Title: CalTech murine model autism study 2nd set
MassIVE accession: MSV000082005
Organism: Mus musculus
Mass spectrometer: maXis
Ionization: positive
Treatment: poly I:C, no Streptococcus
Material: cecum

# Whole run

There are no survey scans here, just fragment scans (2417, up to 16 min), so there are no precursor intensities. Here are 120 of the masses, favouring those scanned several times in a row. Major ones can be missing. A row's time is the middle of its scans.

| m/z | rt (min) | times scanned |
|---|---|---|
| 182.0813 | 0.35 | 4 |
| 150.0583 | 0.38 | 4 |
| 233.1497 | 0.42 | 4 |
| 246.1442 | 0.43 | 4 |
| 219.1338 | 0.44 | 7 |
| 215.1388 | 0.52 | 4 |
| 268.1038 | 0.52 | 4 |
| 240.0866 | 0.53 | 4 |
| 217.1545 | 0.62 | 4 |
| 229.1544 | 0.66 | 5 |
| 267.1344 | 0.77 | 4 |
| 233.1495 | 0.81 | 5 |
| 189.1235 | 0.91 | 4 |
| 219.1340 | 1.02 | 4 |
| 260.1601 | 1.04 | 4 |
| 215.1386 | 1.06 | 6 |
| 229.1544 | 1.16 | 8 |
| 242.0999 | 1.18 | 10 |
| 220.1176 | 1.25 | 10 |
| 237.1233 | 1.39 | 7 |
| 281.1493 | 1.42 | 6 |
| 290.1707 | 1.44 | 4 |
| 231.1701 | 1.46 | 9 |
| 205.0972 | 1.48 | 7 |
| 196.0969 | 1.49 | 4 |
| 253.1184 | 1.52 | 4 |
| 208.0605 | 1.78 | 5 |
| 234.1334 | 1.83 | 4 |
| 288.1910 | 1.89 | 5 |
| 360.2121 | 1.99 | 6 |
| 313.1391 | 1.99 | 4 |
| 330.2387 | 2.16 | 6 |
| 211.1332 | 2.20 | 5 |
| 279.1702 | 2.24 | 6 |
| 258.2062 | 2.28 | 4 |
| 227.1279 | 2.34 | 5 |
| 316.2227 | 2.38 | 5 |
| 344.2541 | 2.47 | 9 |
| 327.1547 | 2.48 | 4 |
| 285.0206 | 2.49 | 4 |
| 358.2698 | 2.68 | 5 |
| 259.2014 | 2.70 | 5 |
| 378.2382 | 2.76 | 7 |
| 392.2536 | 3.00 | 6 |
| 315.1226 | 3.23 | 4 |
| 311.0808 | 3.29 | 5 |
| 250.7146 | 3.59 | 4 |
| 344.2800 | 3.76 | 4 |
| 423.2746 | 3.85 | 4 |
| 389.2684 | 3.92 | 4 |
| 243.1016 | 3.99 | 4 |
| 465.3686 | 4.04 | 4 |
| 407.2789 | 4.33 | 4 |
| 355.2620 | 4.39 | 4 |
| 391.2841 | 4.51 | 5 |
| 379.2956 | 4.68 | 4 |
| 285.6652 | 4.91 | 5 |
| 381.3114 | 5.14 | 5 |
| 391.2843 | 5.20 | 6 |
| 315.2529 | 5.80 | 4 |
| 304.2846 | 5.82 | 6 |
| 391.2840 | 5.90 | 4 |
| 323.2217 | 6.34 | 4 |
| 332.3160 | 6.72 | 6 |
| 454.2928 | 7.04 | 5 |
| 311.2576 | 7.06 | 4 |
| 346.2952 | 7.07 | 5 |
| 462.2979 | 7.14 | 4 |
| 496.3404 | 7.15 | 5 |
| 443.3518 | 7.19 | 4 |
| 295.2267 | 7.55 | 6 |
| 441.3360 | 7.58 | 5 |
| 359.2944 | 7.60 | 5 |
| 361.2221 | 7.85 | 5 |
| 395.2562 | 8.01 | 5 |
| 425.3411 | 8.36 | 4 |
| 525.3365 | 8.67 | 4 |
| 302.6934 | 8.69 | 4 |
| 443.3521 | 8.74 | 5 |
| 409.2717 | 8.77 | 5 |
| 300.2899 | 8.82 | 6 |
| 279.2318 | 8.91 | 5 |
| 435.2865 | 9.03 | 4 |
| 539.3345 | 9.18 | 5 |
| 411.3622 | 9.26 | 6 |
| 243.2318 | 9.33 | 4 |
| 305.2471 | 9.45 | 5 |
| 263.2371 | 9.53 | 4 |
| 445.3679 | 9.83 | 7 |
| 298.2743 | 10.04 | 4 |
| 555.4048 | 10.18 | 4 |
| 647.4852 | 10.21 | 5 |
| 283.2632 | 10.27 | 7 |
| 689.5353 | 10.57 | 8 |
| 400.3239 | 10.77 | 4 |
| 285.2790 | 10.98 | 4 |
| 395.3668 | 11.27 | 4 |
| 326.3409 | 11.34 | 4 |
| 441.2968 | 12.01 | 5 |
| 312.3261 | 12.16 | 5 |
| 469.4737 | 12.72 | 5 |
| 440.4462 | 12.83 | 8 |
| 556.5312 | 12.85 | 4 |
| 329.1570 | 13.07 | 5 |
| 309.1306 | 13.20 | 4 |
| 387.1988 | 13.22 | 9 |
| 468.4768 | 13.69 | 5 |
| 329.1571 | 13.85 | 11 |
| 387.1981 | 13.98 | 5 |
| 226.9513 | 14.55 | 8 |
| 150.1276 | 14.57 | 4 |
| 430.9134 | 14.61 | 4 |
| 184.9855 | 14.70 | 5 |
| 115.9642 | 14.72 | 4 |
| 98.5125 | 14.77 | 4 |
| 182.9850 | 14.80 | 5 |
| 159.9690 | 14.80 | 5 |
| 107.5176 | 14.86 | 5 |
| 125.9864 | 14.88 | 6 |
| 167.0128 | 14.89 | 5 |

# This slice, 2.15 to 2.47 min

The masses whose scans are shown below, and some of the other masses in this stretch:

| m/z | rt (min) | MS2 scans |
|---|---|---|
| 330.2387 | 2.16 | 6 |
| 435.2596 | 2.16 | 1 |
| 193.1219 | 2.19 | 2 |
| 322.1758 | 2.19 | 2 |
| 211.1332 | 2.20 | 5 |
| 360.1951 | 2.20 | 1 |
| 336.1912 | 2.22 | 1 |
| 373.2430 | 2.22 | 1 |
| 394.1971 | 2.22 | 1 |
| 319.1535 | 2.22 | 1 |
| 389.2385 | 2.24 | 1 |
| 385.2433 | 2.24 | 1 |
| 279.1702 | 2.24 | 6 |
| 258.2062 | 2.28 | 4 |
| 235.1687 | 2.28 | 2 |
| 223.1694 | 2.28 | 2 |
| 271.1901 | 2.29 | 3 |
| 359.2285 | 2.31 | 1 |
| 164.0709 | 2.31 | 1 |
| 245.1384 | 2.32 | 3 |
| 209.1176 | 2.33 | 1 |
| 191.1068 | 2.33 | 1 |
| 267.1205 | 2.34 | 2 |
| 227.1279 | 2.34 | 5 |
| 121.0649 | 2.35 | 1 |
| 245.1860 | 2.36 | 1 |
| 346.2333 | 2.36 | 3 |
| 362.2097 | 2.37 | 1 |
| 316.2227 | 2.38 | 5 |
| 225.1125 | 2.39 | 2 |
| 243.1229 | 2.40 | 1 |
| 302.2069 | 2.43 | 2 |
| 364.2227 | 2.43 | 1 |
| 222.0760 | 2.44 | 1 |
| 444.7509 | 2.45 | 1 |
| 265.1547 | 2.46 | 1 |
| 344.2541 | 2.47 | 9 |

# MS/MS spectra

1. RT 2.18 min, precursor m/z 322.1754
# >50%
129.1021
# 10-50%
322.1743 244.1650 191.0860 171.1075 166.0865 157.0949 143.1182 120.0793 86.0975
Ion C16H24N3O4+, likely [M+H]+ of C16H23N3O4; structure open. Estimated probability 0.81.
Peaks: 129.1021 C6H13N2O+ | 143.1182 C7H15N2O+ | 166.0865 C9H12NO2+ | 191.0860 C15H11+ | 322.1743 precursor

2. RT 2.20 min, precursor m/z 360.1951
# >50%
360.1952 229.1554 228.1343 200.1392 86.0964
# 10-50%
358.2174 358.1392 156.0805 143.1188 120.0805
Small ions: 156.0805 C11H10N+, 120.0805 C8H10N+, 86.0964 C5H12N+. Often a marker: 120.0805 (phenylalanine immonium), 86.0964 (leucine or isoleucine immonium); isomers are possible. Tentative formulas, best first: C16H30N3O4S+ 0.21.

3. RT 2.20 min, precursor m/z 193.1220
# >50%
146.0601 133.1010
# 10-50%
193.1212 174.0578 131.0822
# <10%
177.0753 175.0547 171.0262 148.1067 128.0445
Ion formula probably C12H17O2+.

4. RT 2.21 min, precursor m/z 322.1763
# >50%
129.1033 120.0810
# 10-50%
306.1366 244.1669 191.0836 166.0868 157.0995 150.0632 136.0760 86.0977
Small ions: 166.0868 C9H12NO2+, 136.0760 C8H10NO+, 120.0810 C8H10N+. Often a marker: 136.0760 (tyrosine immonium), 120.0810 (phenylalanine immonium); isomers are possible.

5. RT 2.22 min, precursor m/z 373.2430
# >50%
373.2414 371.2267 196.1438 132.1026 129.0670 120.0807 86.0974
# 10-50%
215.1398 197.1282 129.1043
Small ions: 120.0807 C8H10N+. Often a marker: 120.0807 (phenylalanine immonium); isomers are possible.

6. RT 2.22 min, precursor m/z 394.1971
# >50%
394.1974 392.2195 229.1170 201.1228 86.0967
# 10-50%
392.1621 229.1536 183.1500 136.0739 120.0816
Ion formula probably C19H28N3O6+.

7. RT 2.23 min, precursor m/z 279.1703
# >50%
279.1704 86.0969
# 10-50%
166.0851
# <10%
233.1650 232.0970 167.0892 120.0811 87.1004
[M+H]+ of C15H22N2O3; a weak lead is H-Leu-Phe-OH, CC(C)CC(N)C(=O)NC(Cc1ccccc1)C(=O)O or something close to it. Estimated probability 0.52. Likely class: Carboxylic acids and derivatives.
Peaks: 86.0969 C5H12N+ | 120.0811 C8H10N+ | 279.1704 precursor

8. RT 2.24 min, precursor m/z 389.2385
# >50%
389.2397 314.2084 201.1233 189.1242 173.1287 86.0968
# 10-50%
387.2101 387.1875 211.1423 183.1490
Small ions: 173.1287 C8H17N2O2+, 86.0968 C5H12N+. Often a marker: 86.0968 (leucine or isoleucine immonium); isomers are possible.

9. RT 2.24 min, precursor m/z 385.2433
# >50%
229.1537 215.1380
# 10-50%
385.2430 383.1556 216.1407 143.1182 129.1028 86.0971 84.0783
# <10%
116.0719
Ion C18H33N4O5+, likely [M+H]+ of C18H32N4O5; structure open. Estimated probability 0.88.
Peaks: 86.0971 C5H12N+ | 129.1028 C6H13N2O+ | 143.1182 C7H15N2O+ | 215.1380 C10H19N2O3+ | 229.1537 C11H21N2O3+ | 385.2430 precursor

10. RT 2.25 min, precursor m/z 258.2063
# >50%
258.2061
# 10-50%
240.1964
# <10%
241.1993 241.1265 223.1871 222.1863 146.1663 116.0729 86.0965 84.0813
Ion C14H28NO3+, likely [M+H]+ of C14H27NO3; structure open. Estimated probability 0.92.
Structure candidates for C14H27NO3 [M+H]+, most likely first: CC1NC(CCCCCCCC(=O)O)CCC1O 0.21 | other 0.79
Peaks: 84.0813 C5H10N+ | 86.0965 C5H12N+ | 240.1964 C14H26NO2+ | 258.2061 precursor

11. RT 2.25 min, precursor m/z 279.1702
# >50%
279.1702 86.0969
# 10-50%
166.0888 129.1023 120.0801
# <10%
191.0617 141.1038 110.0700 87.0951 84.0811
Ion C15H23N2O3+, likely [M+H]+ of C15H22N2O3; structure open. Estimated probability 0.92.
Structure candidates for C15H22N2O3 [M+H]+, most likely first: H-Leu-Phe-OH, CC(C)CC(N)C(=O)NC(Cc1ccccc1)C(=O)O 0.20 | H-Ile-Phe, CCC(C)C(N)C(=O)NC(Cc1ccccc1)C(=O)O 0.04 | other 0.76
Peaks: 84.0811 C5H10N+ | 86.0969 C5H12N+ | 120.0801 C8H10N+ | 129.1023 C6H13N2O+ | 279.1702 precursor

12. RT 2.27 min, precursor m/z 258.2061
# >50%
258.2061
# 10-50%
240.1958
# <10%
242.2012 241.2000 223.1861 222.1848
Ion C14H28NO3+, likely [M+H]+ of C14H27NO3; structure open. Estimated probability 0.94.
Structure candidates for C14H27NO3 [M+H]+, most likely first: CC1NC(CCCCCCCC(=O)O)CCC1O 0.21 | other 0.79
Peaks: 222.1848 C14H24NO+ | 240.1958 C14H26NO2+ | 258.2061 precursor

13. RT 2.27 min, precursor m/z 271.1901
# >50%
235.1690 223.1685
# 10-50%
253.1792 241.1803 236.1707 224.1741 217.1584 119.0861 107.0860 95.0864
Ion C15H27O4+, likely [M+H]+ of C15H26O4; structure open. Estimated probability 0.82.
Peaks: 95.0864 C7H11+ | 107.0860 C8H11+ | 119.0861 C9H11+ | 217.1584 C15H21O+ | 223.1685 C14H23O2+ | 235.1690 C15H23O2+ | 241.1803 C14H25O3+ | 253.1792 C15H25O3+

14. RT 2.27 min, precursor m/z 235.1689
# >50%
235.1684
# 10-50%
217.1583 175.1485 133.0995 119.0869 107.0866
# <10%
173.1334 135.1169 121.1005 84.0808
Comes out with scan 13, and together they fit one molecule, C15H26O4, as [M+H]+ there and [M+H-2H2O]+ here. Going by this scan only: Mass differences fit H2O to 217.1583, C2H4O2 to 175.1485. Small ions: 135.1169 C10H15+, 84.0808 C5H10N+. Often a marker: 84.0808 (lysine or pipecolate immonium); isomers are possible.

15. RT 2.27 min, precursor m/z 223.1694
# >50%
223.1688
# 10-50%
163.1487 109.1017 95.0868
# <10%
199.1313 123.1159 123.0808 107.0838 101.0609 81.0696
Ion formula C14H23O2+; adduct and structure open.

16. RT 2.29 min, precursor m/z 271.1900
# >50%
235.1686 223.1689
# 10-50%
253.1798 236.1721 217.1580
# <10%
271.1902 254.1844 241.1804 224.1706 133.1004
Ion C15H27O4+, likely [M+H]+ of C15H26O4; structure open. Estimated probability 0.82.
Peaks: 133.1004 C10H13+ | 217.1580 C15H21O+ | 223.1689 C14H23O2+ | 235.1686 C15H23O2+ | 241.1804 C14H25O3+ | 253.1798 C15H25O3+ | 271.1902 precursor

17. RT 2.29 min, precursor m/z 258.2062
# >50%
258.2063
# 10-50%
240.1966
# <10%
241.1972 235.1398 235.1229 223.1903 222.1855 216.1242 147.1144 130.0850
Ion formula probably C14H28NO3+. This scan alone may not settle the call. Estimated probability 0.83.
Peaks: 222.1855 C14H24NO+ | 240.1966 C14H26NO2+ | 258.2063 precursor

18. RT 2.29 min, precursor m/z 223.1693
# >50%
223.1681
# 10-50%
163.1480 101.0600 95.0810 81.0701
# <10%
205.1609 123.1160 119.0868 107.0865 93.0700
Mass differences fit C2H4O2 to 163.1480. Tentative formulas, best first: C14H23O2+ 0.80. Under C14H23O2+: fragments: 163.1480 C12H19+, 123.1160 C9H15+, 107.0865 C8H11+, 101.0600 C5H9O2+, 93.0700 C7H9+, 81.0701 C6H9+.

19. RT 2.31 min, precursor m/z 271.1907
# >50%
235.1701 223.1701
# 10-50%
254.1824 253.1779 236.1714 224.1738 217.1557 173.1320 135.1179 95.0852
Ion formula probably C15H27O4+. Another ion of the same compound would help confirm this. Estimated probability 0.90.
Peaks: 95.0852 C7H11+ | 173.1320 C13H17+ | 223.1701 C14H23O2+ | 235.1701 C15H23O2+

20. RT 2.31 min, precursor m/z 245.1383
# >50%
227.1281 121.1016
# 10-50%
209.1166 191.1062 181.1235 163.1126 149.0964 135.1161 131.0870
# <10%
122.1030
Ion C12H21O5+, likely [M+H]+ of C12H20O5; structure open. Estimated probability 0.98.
Peaks: 121.1016 C9H13+ | 135.1161 C10H15+ | 149.0964 C10H13O+ | 163.1126 C11H15O+ | 191.1062 C12H15O2+ | 209.1166 C12H17O3+ | 227.1281 C12H19O4+

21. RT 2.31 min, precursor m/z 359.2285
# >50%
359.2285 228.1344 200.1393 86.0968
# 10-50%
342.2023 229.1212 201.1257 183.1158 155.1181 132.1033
Ion C16H31N4O5+, likely [M+H]+ of C16H30N4O5; structure open. Estimated probability 0.96.
Peaks: 86.0968 C5H12N+ | 155.1181 C8H15N2O+ | 200.1393 C9H18N3O2+ | 228.1344 C10H18N3O3+ | 229.1212 C13H15N3O+• | 342.2023 C16H28N3O5+ | 359.2285 precursor

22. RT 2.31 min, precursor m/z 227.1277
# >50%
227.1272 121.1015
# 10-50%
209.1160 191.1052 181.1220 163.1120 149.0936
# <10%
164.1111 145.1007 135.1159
Appears at about the same time as scan 20, and the two masses fit one molecule, C12H20O5, as [M+H]+ there and [M+H-H2O]+ here. The ion is then C12H19O4+.
Peaks: 121.1015 C9H13+ | 135.1159 C10H15+ | 145.1007 C11H13+ | 163.1120 C11H15O+ | 181.1220 C11H17O2+ | 227.1272 precursor

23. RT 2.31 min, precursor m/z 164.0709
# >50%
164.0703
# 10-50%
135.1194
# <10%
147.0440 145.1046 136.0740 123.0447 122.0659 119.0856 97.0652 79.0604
Mass differences fit NH3 to 147.0440. Small ions: 97.0652 C6H9O+.

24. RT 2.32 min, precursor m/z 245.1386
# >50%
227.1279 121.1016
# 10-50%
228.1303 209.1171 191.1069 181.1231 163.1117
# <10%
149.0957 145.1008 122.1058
Ion C12H21O5+, likely [M+H]+ of C12H20O5; structure open. Estimated probability 0.98.
Peaks: 121.1016 C9H13+ | 145.1008 C11H13+ | 149.0957 C10H13O+ | 163.1117 C11H15O+ | 181.1231 C11H17O2+ | 191.1069 C12H15O2+ | 209.1171 C12H17O3+ | 227.1279 C12H19O4+

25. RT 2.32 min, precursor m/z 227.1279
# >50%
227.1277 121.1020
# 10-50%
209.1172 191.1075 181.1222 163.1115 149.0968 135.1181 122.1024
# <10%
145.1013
Appears at about the same time as scan 20, and the two masses fit one molecule, C12H20O5, as [M+H]+ there and [M+H-H2O]+ here. That would make the ion C12H19O4+.
Structure candidates for C12H18O4 [M+H]+, most likely first: O=C(O)CC1CCC2C(CC(=O)O)CCC12 0.12 | 2-[3-(carboxymethyl)-2-bicyclo[2.2.2]octanyl]acetic acid, O=C(O)CC1C2CCC(CC2)C1CC(=O)O 0.06 | other 0.82
Peaks: 121.1020 C9H13+ | 145.1013 C11H13+ | 149.0968 C10H13O+ | 163.1115 C11H15O+ | 181.1222 C11H17O2+ | 191.1075 C12H15O2+ | 209.1172 C12H17O3+ | 227.1277 precursor

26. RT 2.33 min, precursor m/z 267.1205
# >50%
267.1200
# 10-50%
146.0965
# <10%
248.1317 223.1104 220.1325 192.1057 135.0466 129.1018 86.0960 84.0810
Comes out with scan 20, and the two masses fit one molecule, C12H20O5, as [M+H]+ there and [M+Na]+ here. From this scan alone: Small ions: 146.0965 C10H12N+, 129.1018 C6H13N2O+, 86.0960 C5H12N+, 84.0810 C5H10N+. Often a marker: 86.0960 (leucine or isoleucine immonium), 84.0810 (lysine or pipecolate immonium); isomers are possible.

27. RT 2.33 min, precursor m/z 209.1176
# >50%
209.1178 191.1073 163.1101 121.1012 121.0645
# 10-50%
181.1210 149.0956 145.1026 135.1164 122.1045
Elutes with scan 20, and together they fit one molecule, C12H20O5, as [M+H]+ there and [M+H-2H2O]+ here. That would make the ion C12H17O3+.
Peaks: 121.0645 C8H9O+ | 121.1012 C9H13+ | 135.1164 C10H15+ | 149.0956 C10H13O+ | 191.1073 C12H15O2+ | 209.1178 precursor

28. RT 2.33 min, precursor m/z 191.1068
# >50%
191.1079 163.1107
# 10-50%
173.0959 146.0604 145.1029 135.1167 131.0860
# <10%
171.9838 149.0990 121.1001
Ion C12H15O2+, likely [M+H]+ of C12H14O2; structure open.

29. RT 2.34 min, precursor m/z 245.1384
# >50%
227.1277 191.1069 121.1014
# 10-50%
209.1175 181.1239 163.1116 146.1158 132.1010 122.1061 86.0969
Mass differences fit H2O to 227.1277, 2 H2O to 209.1175, 3 H2O to 191.1069. Small ions: 121.1014 C9H13+, 86.0969 C5H12N+. Often a marker: 86.0969 (leucine or isoleucine immonium); isomers are possible.

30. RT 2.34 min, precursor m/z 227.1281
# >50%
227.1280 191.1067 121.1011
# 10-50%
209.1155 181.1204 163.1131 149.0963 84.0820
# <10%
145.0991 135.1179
Comes out with scan 20, and the two masses fit one molecule, C12H20O5, as [M+H]+ there and [M+H-H2O]+ here. Without that clue: Mass differences fit 2 H2O to 191.1067, CH2O2 + H2O to 163.1131. Small ions: 149.0963 C10H13O+, 121.1011 C9H13+.

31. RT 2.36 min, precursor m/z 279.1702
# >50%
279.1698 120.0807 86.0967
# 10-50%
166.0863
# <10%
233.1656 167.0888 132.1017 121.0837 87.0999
[M+H]+ of C15H22N2O3; a weak lead is H-Leu-Phe-OH, CC(C)CC(N)C(=O)NC(Cc1ccccc1)C(=O)O or something close to it. Estimated probability 0.53. Likely class: Carboxylic acids and derivatives.
Peaks: 86.0967 C5H12N+ | 120.0807 C8H10N+ | 166.0863 C9H12NO2+ | 233.1656 C14H21N2O+ | 279.1698 precursor

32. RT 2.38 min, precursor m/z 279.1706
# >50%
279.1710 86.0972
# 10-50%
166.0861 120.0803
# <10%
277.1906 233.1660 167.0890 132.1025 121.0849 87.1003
[M+H]+ of C15H22N2O3; a weak lead is H-Leu-Phe-OH, CC(C)CC(N)C(=O)NC(Cc1ccccc1)C(=O)O or something close to it. Estimated probability 0.52.
Peaks: 86.0972 C5H12N+ | 120.0803 C8H10N+ | 166.0861 C9H12NO2+ | 279.1710 precursor

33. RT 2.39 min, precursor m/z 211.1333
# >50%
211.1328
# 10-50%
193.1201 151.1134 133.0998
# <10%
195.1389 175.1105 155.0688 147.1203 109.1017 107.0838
Ion formula probably C12H19O3+.

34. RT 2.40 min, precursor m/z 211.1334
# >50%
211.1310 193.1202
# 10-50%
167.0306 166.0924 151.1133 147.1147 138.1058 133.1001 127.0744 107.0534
Mass differences fit C2H4O2 to 151.1133.

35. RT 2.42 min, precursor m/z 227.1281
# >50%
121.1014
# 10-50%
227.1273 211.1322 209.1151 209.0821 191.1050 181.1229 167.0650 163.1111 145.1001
Comes out with scan 20, and together they fit one molecule, C12H20O5, as [M+H]+ there and [M+H-H2O]+ here. That would make the ion C12H19O4+.

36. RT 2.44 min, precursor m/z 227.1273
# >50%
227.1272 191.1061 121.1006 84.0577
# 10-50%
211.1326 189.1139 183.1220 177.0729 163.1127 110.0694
Appears at about the same time as scan 20, and together they fit one molecule, C12H20O5, as [M+H]+ there and [M+H-H2O]+ here. Without that clue: Mass differences fit 2 H2O to 191.1061. Small ions: 121.1006 C9H13+.

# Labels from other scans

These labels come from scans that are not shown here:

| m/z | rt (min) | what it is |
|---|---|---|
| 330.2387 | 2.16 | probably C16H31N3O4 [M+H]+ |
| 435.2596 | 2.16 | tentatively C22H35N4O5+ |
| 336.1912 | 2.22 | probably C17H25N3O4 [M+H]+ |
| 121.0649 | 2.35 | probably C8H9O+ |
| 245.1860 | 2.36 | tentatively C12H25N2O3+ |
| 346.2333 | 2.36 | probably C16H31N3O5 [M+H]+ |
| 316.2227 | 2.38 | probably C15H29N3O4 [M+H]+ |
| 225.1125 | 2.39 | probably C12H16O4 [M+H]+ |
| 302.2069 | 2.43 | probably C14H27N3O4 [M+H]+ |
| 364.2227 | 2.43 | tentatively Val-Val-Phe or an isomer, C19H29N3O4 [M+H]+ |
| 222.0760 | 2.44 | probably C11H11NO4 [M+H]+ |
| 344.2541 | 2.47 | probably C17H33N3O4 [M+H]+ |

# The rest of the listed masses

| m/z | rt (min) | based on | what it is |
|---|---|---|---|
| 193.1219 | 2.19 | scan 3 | tentatively C12H17O2+ |
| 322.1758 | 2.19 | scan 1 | probably C16H23N3O4 [M+H]+ |
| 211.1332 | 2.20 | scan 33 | tentatively C12H19O3+ |
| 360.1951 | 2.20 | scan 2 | unlabelled |
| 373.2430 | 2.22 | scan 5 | unlabelled |
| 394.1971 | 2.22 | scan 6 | tentatively C19H28N3O6+ |
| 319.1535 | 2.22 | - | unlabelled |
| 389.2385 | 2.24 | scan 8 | unlabelled |
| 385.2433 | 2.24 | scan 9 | probably C18H32N4O5 [M+H]+ |
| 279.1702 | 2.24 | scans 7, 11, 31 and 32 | tentatively H-Leu-Phe-OH or an isomer, C15H22N2O3 [M+H]+ |
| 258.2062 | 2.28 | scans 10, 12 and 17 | probably C14H27NO3 [M+H]+ |
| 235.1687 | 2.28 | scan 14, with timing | probably [M+H-2H2O]+ of the molecule that gives 271.1901 (C15H26O4) |
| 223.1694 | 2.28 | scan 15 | probably C14H23O2+ |
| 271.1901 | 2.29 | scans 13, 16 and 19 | probably C15H26O4 [M+H]+ |
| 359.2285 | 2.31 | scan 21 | probably C16H30N4O5 [M+H]+ |
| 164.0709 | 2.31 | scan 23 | unlabelled |
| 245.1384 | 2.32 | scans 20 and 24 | probably C12H20O5 [M+H]+ |
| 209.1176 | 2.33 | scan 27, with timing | probably [M+H-2H2O]+ of the molecule that gives 245.1384 (C12H20O5) |
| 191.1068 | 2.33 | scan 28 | probably C12H14O2 [M+H]+ |
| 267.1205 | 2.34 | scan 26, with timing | probably [M+Na]+ of the molecule that gives 245.1384 (C12H20O5) |
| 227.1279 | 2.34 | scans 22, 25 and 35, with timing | probably [M+H-H2O]+ of the molecule that gives 245.1384 (C12H20O5) |
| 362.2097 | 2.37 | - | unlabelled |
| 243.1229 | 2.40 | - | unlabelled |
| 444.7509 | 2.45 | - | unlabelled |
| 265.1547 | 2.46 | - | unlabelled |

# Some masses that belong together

- At 2.29 min, 2 masses probably come from one molecule, C15H26O4: 271.1901 [M+H]+ and 235.1687 [M+H-2H2O]+.
- At 2.32 min, 4 masses probably come from one molecule, C12H20O5: 245.1384 [M+H]+, 267.1205 [M+Na]+, 227.1279 [M+H-H2O]+ and 209.1176 [M+H-2H2O]+.